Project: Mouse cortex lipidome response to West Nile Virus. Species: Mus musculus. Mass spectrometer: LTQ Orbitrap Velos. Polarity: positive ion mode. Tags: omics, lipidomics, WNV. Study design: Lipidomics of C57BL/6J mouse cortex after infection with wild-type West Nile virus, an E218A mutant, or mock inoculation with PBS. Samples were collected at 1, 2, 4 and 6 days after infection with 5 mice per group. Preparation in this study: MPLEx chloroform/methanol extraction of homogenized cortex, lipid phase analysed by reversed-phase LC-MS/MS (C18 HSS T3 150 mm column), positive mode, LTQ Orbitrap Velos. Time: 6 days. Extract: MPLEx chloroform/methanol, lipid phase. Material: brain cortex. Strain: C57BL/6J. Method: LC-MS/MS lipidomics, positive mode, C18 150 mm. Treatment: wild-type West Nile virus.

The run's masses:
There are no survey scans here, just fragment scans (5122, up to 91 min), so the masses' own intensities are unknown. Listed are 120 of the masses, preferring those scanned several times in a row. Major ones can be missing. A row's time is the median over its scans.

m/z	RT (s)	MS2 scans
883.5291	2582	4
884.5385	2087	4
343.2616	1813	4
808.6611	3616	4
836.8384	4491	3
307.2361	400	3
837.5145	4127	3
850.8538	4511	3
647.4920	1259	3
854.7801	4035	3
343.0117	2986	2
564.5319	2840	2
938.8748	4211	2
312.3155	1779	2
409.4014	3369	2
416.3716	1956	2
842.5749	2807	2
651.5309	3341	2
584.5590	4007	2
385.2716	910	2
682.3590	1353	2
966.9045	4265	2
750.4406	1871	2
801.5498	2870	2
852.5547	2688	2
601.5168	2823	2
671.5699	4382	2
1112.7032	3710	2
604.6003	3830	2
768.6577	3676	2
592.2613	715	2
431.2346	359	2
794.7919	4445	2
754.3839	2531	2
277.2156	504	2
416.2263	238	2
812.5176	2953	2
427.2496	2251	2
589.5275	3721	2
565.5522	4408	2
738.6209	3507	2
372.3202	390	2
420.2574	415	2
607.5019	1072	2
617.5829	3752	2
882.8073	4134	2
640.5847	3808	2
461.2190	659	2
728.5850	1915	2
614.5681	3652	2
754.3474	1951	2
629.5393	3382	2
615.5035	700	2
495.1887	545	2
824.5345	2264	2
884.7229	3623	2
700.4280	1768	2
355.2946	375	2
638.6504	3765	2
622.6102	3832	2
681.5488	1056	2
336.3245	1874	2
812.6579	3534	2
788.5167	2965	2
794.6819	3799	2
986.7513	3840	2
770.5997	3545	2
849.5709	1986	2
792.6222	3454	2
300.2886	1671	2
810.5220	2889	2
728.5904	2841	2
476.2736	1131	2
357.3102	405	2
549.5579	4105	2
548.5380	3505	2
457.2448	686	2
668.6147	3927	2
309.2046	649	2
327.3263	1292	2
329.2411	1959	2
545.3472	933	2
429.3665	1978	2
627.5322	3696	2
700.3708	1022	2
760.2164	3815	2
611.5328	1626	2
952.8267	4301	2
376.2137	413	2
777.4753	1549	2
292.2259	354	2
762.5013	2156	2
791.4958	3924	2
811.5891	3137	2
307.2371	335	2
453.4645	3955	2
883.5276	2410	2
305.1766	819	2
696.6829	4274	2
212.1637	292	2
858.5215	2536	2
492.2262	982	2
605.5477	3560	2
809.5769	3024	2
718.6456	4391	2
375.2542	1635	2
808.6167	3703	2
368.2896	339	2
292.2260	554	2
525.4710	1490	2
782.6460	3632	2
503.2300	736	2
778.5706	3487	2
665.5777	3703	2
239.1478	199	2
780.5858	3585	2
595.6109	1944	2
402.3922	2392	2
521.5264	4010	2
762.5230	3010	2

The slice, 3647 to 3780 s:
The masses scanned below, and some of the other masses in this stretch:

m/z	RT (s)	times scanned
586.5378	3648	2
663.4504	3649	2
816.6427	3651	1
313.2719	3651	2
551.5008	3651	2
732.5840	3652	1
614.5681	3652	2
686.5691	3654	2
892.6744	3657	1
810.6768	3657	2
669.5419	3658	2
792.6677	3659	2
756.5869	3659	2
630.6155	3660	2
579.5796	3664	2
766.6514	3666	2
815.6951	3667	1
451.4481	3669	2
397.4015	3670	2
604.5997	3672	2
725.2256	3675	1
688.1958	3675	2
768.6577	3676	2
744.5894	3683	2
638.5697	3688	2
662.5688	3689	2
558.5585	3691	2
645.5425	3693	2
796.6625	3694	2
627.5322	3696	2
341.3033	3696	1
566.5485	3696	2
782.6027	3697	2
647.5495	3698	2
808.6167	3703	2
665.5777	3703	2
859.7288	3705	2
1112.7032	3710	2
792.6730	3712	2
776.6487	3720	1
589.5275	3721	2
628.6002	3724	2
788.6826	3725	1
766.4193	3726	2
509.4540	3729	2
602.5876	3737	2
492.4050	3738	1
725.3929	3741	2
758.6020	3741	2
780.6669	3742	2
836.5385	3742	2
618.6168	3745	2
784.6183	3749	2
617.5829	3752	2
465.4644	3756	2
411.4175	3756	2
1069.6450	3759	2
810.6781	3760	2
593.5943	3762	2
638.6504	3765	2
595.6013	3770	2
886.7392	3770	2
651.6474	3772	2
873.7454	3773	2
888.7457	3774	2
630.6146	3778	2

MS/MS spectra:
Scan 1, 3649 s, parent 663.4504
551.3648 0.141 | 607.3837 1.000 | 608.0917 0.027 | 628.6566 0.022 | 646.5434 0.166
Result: Ion formula probably C42H64O4P+. Much of the strong signal is not assigned to this ion.

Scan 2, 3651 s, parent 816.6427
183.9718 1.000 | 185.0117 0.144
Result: Ion formula probably C46H91NO8P+. Much of the strong signal is not assigned to this ion.

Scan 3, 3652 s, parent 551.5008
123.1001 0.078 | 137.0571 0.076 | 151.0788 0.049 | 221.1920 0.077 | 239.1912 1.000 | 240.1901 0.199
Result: The ion is C35H67O4+. This scan alone may not settle the call.

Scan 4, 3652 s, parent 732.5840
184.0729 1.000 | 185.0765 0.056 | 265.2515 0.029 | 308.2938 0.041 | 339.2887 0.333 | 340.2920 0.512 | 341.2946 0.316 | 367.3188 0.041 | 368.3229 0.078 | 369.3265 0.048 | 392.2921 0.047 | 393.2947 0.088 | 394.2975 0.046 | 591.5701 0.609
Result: Ion formula probably C41H83NO7P+.
Assigned peaks:
591.5701 C39H75O3+
367.3188 C23H43O3+
339.2887 C21H39O3+
308.2938 C20H38NO+
184.0729 C5H15NO4P+

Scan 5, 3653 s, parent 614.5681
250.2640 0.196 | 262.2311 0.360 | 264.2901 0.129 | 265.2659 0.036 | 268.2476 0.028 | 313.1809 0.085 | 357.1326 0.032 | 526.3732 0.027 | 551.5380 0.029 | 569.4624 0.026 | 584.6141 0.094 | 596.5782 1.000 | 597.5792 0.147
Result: Ion formula probably C37H76NO5+. This scan alone may not settle the call.

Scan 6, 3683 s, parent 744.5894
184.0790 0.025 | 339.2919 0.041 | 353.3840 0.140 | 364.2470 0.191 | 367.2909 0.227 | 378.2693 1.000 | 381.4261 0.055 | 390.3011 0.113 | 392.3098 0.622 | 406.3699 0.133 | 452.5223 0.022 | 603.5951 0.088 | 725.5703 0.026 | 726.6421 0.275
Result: Ion formula probably C42H83NO7P+. This scan alone may not settle the call.

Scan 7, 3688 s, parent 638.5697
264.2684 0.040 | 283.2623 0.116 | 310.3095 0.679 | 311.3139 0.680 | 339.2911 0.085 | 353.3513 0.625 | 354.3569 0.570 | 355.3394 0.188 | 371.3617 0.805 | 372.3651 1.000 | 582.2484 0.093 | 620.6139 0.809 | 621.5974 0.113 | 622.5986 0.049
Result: Ion formula probably C39H76NO5+.

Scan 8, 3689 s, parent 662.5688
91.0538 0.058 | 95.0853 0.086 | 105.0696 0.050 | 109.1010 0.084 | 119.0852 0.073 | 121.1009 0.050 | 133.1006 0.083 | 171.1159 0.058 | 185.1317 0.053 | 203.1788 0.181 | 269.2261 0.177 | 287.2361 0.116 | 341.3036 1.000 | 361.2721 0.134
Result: Level 3: DG 18:0_20:4 | C41H72O5 | [M+NH4]+. Double-bond positions are not determined.
Assigned peaks:
361.2721 C23H37O3+
341.3036 C21H41O3+
287.2361 C20H31O+
269.2261 C20H29+
203.1788 C15H23+
185.1317 C14H17+
171.1159 C13H15+
133.1006 C10H13+
121.1009 C9H13+
119.0852 C9H11+
109.1010 C8H13+
105.0696 C8H9+
95.0853 C7H11+
91.0538 C7H7+

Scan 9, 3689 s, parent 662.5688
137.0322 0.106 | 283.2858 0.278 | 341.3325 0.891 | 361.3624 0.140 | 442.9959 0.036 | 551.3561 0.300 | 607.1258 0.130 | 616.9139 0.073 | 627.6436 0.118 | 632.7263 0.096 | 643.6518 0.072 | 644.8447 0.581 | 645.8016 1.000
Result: The ion is C41H76NO5+. This scan alone may not settle the call.

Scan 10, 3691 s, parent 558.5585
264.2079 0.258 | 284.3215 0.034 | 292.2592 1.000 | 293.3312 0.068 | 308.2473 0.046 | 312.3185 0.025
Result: The ion is C38H72NO+. This scan alone may not settle the call.

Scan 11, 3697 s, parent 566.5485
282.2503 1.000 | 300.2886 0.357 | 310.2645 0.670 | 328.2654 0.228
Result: The ion is C36H72NO3+. This scan alone may not settle the call. Much of the strong signal is not assigned to this ion.

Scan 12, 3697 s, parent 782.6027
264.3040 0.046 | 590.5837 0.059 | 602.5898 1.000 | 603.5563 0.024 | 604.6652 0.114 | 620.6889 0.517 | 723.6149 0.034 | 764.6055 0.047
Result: Likely the lipid PE 40:2 (C45H86NO8P, [M+H-H2O]+).
Assigned peaks:
590.5837 C39H76NO2+

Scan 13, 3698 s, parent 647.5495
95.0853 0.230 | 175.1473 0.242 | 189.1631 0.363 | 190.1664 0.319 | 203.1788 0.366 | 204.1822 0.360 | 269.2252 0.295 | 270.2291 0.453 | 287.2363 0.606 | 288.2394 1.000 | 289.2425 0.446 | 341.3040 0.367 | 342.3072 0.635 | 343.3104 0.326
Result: Low-mass fragments fit 95.0853 C7H11+. No confident formula. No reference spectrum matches.

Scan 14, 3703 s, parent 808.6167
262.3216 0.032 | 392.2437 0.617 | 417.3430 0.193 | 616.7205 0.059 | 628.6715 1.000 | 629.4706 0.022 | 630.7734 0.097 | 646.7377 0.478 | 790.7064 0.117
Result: The ion is C47H87NO7P+. This scan alone may not settle the call.

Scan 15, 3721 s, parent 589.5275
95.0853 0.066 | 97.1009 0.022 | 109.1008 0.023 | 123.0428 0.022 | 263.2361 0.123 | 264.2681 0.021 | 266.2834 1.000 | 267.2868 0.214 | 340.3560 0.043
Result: Ion formula probably C37H69N2O3+. Another ion of the same compound would help confirm this.
Assigned peaks:
340.3560 C22H46NO+
266.2834 C18H36N+
263.2361 C18H31O+
95.0853 C7H11+

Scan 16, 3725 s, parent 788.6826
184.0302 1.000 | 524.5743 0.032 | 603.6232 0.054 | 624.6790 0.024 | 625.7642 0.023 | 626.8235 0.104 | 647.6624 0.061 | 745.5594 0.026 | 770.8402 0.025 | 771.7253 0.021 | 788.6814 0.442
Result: Ion formula probably C46H92NO8+. What was isolated is the M+2 isotope of that ion.

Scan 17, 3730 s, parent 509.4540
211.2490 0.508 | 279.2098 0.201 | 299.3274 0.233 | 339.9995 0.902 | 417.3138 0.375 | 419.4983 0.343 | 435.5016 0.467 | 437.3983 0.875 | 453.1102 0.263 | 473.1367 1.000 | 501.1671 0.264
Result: Ion formula probably C32H61O4+. This scan alone may not settle the call.

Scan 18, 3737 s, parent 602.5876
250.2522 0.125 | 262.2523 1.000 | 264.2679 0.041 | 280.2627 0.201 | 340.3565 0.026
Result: A weak lead: Cer 40:2;O2, C40H77NO3, [M+H-H2O]+.
Assigned peaks:
280.2627 C18H34NO+
264.2679 C18H34N+
262.2523 C18H32N+
250.2522 C17H32N+

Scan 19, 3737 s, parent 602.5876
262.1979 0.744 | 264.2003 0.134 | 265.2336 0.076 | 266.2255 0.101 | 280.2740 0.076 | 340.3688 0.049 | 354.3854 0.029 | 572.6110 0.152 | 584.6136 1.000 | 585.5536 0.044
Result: The ion is C40H76NO2+. This scan alone may not settle the call. Much of the strong signal is not assigned to this ion.

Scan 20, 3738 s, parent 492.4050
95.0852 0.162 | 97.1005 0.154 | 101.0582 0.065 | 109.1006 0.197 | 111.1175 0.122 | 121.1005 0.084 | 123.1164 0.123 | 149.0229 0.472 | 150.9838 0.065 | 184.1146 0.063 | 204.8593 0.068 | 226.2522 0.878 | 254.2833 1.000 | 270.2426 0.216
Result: Low-mass fragments fit 123.1164 C9H15+, 121.1005 C9H13+, 109.1006 C8H13+, 97.1005 C7H13+, 95.0852 C7H11+. Formula candidates: C27H58NO4S+ 0.32. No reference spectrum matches.

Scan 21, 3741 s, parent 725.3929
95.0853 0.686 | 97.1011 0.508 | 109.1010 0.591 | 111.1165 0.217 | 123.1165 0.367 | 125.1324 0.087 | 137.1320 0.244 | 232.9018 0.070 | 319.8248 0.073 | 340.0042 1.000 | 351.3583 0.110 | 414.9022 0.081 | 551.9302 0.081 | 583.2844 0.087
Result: Low-mass fragments fit 137.1320 C10H17+, 125.1324 C9H17+, 123.1165 C9H15+, 111.1165 C8H15+, 109.1010 C8H13+, 97.1011 C7H13+, 95.0853 C7H11+. No confident formula. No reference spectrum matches.

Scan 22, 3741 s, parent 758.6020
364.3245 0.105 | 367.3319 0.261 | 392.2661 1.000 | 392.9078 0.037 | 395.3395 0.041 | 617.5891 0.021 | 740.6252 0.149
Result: Ion formula probably C43H85NO7P+.

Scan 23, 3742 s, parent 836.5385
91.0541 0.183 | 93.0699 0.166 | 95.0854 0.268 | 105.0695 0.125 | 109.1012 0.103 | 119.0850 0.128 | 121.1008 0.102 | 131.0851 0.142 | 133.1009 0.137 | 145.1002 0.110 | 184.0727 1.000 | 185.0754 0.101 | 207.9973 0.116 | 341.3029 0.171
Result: Ion C46H79NO10P+, likely [M+H]+ of C46H78NO10P; structure open. Likely class: Glycerophospholipids.
Assigned peaks:
341.3029 C21H41O3+
184.0727 C5H15NO4P+
145.1002 C11H13+
133.1009 C10H13+
131.0851 C10H11+
121.1008 C9H13+
119.0850 C9H11+
109.1012 C8H13+
105.0695 C8H9+
95.0854 C7H11+
93.0699 C7H9+
91.0541 C7H7+

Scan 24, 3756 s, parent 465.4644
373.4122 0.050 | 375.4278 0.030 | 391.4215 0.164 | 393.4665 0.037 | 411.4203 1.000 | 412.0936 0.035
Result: Ion formula probably C31H61O2+. Another ion of the same compound would help confirm this.
Assigned peaks:
411.4203 C27H55O2+ (C4H6 lost)

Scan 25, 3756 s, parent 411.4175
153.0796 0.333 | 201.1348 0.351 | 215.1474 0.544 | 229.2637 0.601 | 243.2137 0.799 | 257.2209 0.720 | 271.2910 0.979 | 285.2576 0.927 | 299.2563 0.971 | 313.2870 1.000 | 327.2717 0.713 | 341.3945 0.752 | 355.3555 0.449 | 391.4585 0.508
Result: Ion formula probably C27H55O2+. This scan alone may not settle the call. Much of the strong signal is not assigned to this ion.

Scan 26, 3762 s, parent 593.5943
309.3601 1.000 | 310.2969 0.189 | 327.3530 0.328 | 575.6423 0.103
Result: The ion is C38H77N2O2+. This scan alone may not settle the call. Much of the strong signal is not assigned to this ion.

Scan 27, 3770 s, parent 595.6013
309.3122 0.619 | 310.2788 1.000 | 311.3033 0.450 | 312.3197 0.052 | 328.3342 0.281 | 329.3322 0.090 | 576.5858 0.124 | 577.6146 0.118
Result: Ion formula probably C38H77N2O2+. What was isolated is the M+2 isotope of that ion.

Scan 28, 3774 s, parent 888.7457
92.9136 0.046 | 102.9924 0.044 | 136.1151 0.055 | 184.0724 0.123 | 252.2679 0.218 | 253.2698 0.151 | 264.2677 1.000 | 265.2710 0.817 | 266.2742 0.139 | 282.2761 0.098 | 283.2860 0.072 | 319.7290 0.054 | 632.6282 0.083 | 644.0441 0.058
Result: A weak lead: HexCer 45:0;O4, C51H101NO10, [M+H]+.
Assigned peaks:
264.2677 C18H34N+
252.2679 C17H34N+

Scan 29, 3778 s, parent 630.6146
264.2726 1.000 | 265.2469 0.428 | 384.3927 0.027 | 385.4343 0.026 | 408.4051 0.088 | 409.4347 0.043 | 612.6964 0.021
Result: Ion formula probably C42H80NO2+.

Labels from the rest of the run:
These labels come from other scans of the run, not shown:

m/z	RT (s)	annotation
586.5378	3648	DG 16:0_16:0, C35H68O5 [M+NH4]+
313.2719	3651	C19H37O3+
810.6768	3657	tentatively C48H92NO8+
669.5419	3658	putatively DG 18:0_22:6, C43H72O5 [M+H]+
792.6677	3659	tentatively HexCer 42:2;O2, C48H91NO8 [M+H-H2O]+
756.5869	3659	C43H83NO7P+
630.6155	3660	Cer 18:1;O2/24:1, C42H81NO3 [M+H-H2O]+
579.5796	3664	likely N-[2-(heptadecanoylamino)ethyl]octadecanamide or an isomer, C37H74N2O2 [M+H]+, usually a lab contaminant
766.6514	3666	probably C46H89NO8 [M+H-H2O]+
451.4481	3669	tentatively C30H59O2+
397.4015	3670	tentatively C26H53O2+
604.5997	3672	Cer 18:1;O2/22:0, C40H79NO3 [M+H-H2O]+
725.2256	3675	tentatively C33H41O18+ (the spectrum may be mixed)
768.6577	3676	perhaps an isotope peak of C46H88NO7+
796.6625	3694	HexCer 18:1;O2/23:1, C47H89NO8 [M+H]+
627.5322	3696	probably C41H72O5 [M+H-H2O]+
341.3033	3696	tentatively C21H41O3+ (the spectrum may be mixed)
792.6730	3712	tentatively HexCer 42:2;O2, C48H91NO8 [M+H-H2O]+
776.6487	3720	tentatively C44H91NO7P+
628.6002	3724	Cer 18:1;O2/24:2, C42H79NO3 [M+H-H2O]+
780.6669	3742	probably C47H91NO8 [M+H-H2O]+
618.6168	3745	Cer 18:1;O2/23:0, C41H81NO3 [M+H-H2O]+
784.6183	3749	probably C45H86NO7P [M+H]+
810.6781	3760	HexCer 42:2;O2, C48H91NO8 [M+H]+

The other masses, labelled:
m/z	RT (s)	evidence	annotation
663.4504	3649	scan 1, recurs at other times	tentatively C42H64O4P+ (the spectrum may be mixed) (perhaps background, or a peak's tail)
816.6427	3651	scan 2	tentatively C46H91NO8P+ (the spectrum may be mixed)
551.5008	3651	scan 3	probably C35H67O4+
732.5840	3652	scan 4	tentatively C41H83NO7P+
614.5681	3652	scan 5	tentatively C37H76NO5+
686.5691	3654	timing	probably [M+NH4]+ of the molecule that gives 669.5419 (putatively DG 18:0_22:6)
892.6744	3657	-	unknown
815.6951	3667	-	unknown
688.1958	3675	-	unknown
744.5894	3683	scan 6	tentatively C42H83NO7P+
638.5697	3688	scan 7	tentatively C39H76NO5+
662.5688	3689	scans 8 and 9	DG 18:0_20:4, C41H72O5 [M+NH4]+
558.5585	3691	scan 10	probably C38H72NO+
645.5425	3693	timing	probably [M+H]+ of the molecule that gives 662.5688 (DG 18:0_20:4)
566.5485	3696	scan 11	probably C36H72NO3+ (the spectrum may be mixed)
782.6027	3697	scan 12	likely PE 40:2, C45H86NO8P [M+H-H2O]+
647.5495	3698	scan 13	unknown
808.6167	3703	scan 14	probably C47H87NO7P+
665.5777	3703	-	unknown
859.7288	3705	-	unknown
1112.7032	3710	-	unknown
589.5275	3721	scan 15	tentatively C37H69N2O3+
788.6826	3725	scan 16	perhaps an isotope peak of C46H92NO8+
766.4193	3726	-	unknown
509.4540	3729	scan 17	tentatively C32H61O4+
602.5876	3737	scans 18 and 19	tentatively Cer 40:2;O2, C40H77NO3 [M+H-H2O]+
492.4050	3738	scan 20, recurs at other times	unknown (perhaps background, or a peak's tail)
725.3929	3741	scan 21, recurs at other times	unknown (perhaps background, or a peak's tail)
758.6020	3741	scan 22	tentatively C43H85NO7P+
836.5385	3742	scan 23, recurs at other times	probably C46H78NO10P [M+H]+ (perhaps background, or a peak's tail)
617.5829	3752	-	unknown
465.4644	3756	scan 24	tentatively C31H61O2+
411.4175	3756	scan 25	tentatively C27H55O2+ (the spectrum may be mixed)
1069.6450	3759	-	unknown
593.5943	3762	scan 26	probably C38H77N2O2+ (the spectrum may be mixed)
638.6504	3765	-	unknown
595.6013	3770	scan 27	perhaps an isotope peak of C38H77N2O2+
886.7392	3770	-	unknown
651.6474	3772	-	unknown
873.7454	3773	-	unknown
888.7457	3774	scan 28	tentatively HexCer 45:0;O4, C51H101NO10 [M+H]+
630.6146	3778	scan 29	tentatively C42H80NO2+

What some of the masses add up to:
- At 3658 s, 2 masses probably come from one molecule, putatively DG 18:0_22:6 (C43H72O5): 669.5419 [M+H]+ and 686.5691 [M+NH4]+.
- At 3689 s, 2 masses probably come from one molecule, DG 18:0_20:4 (C41H72O5): 662.5688 [M+NH4]+ and 645.5425 [M+H]+.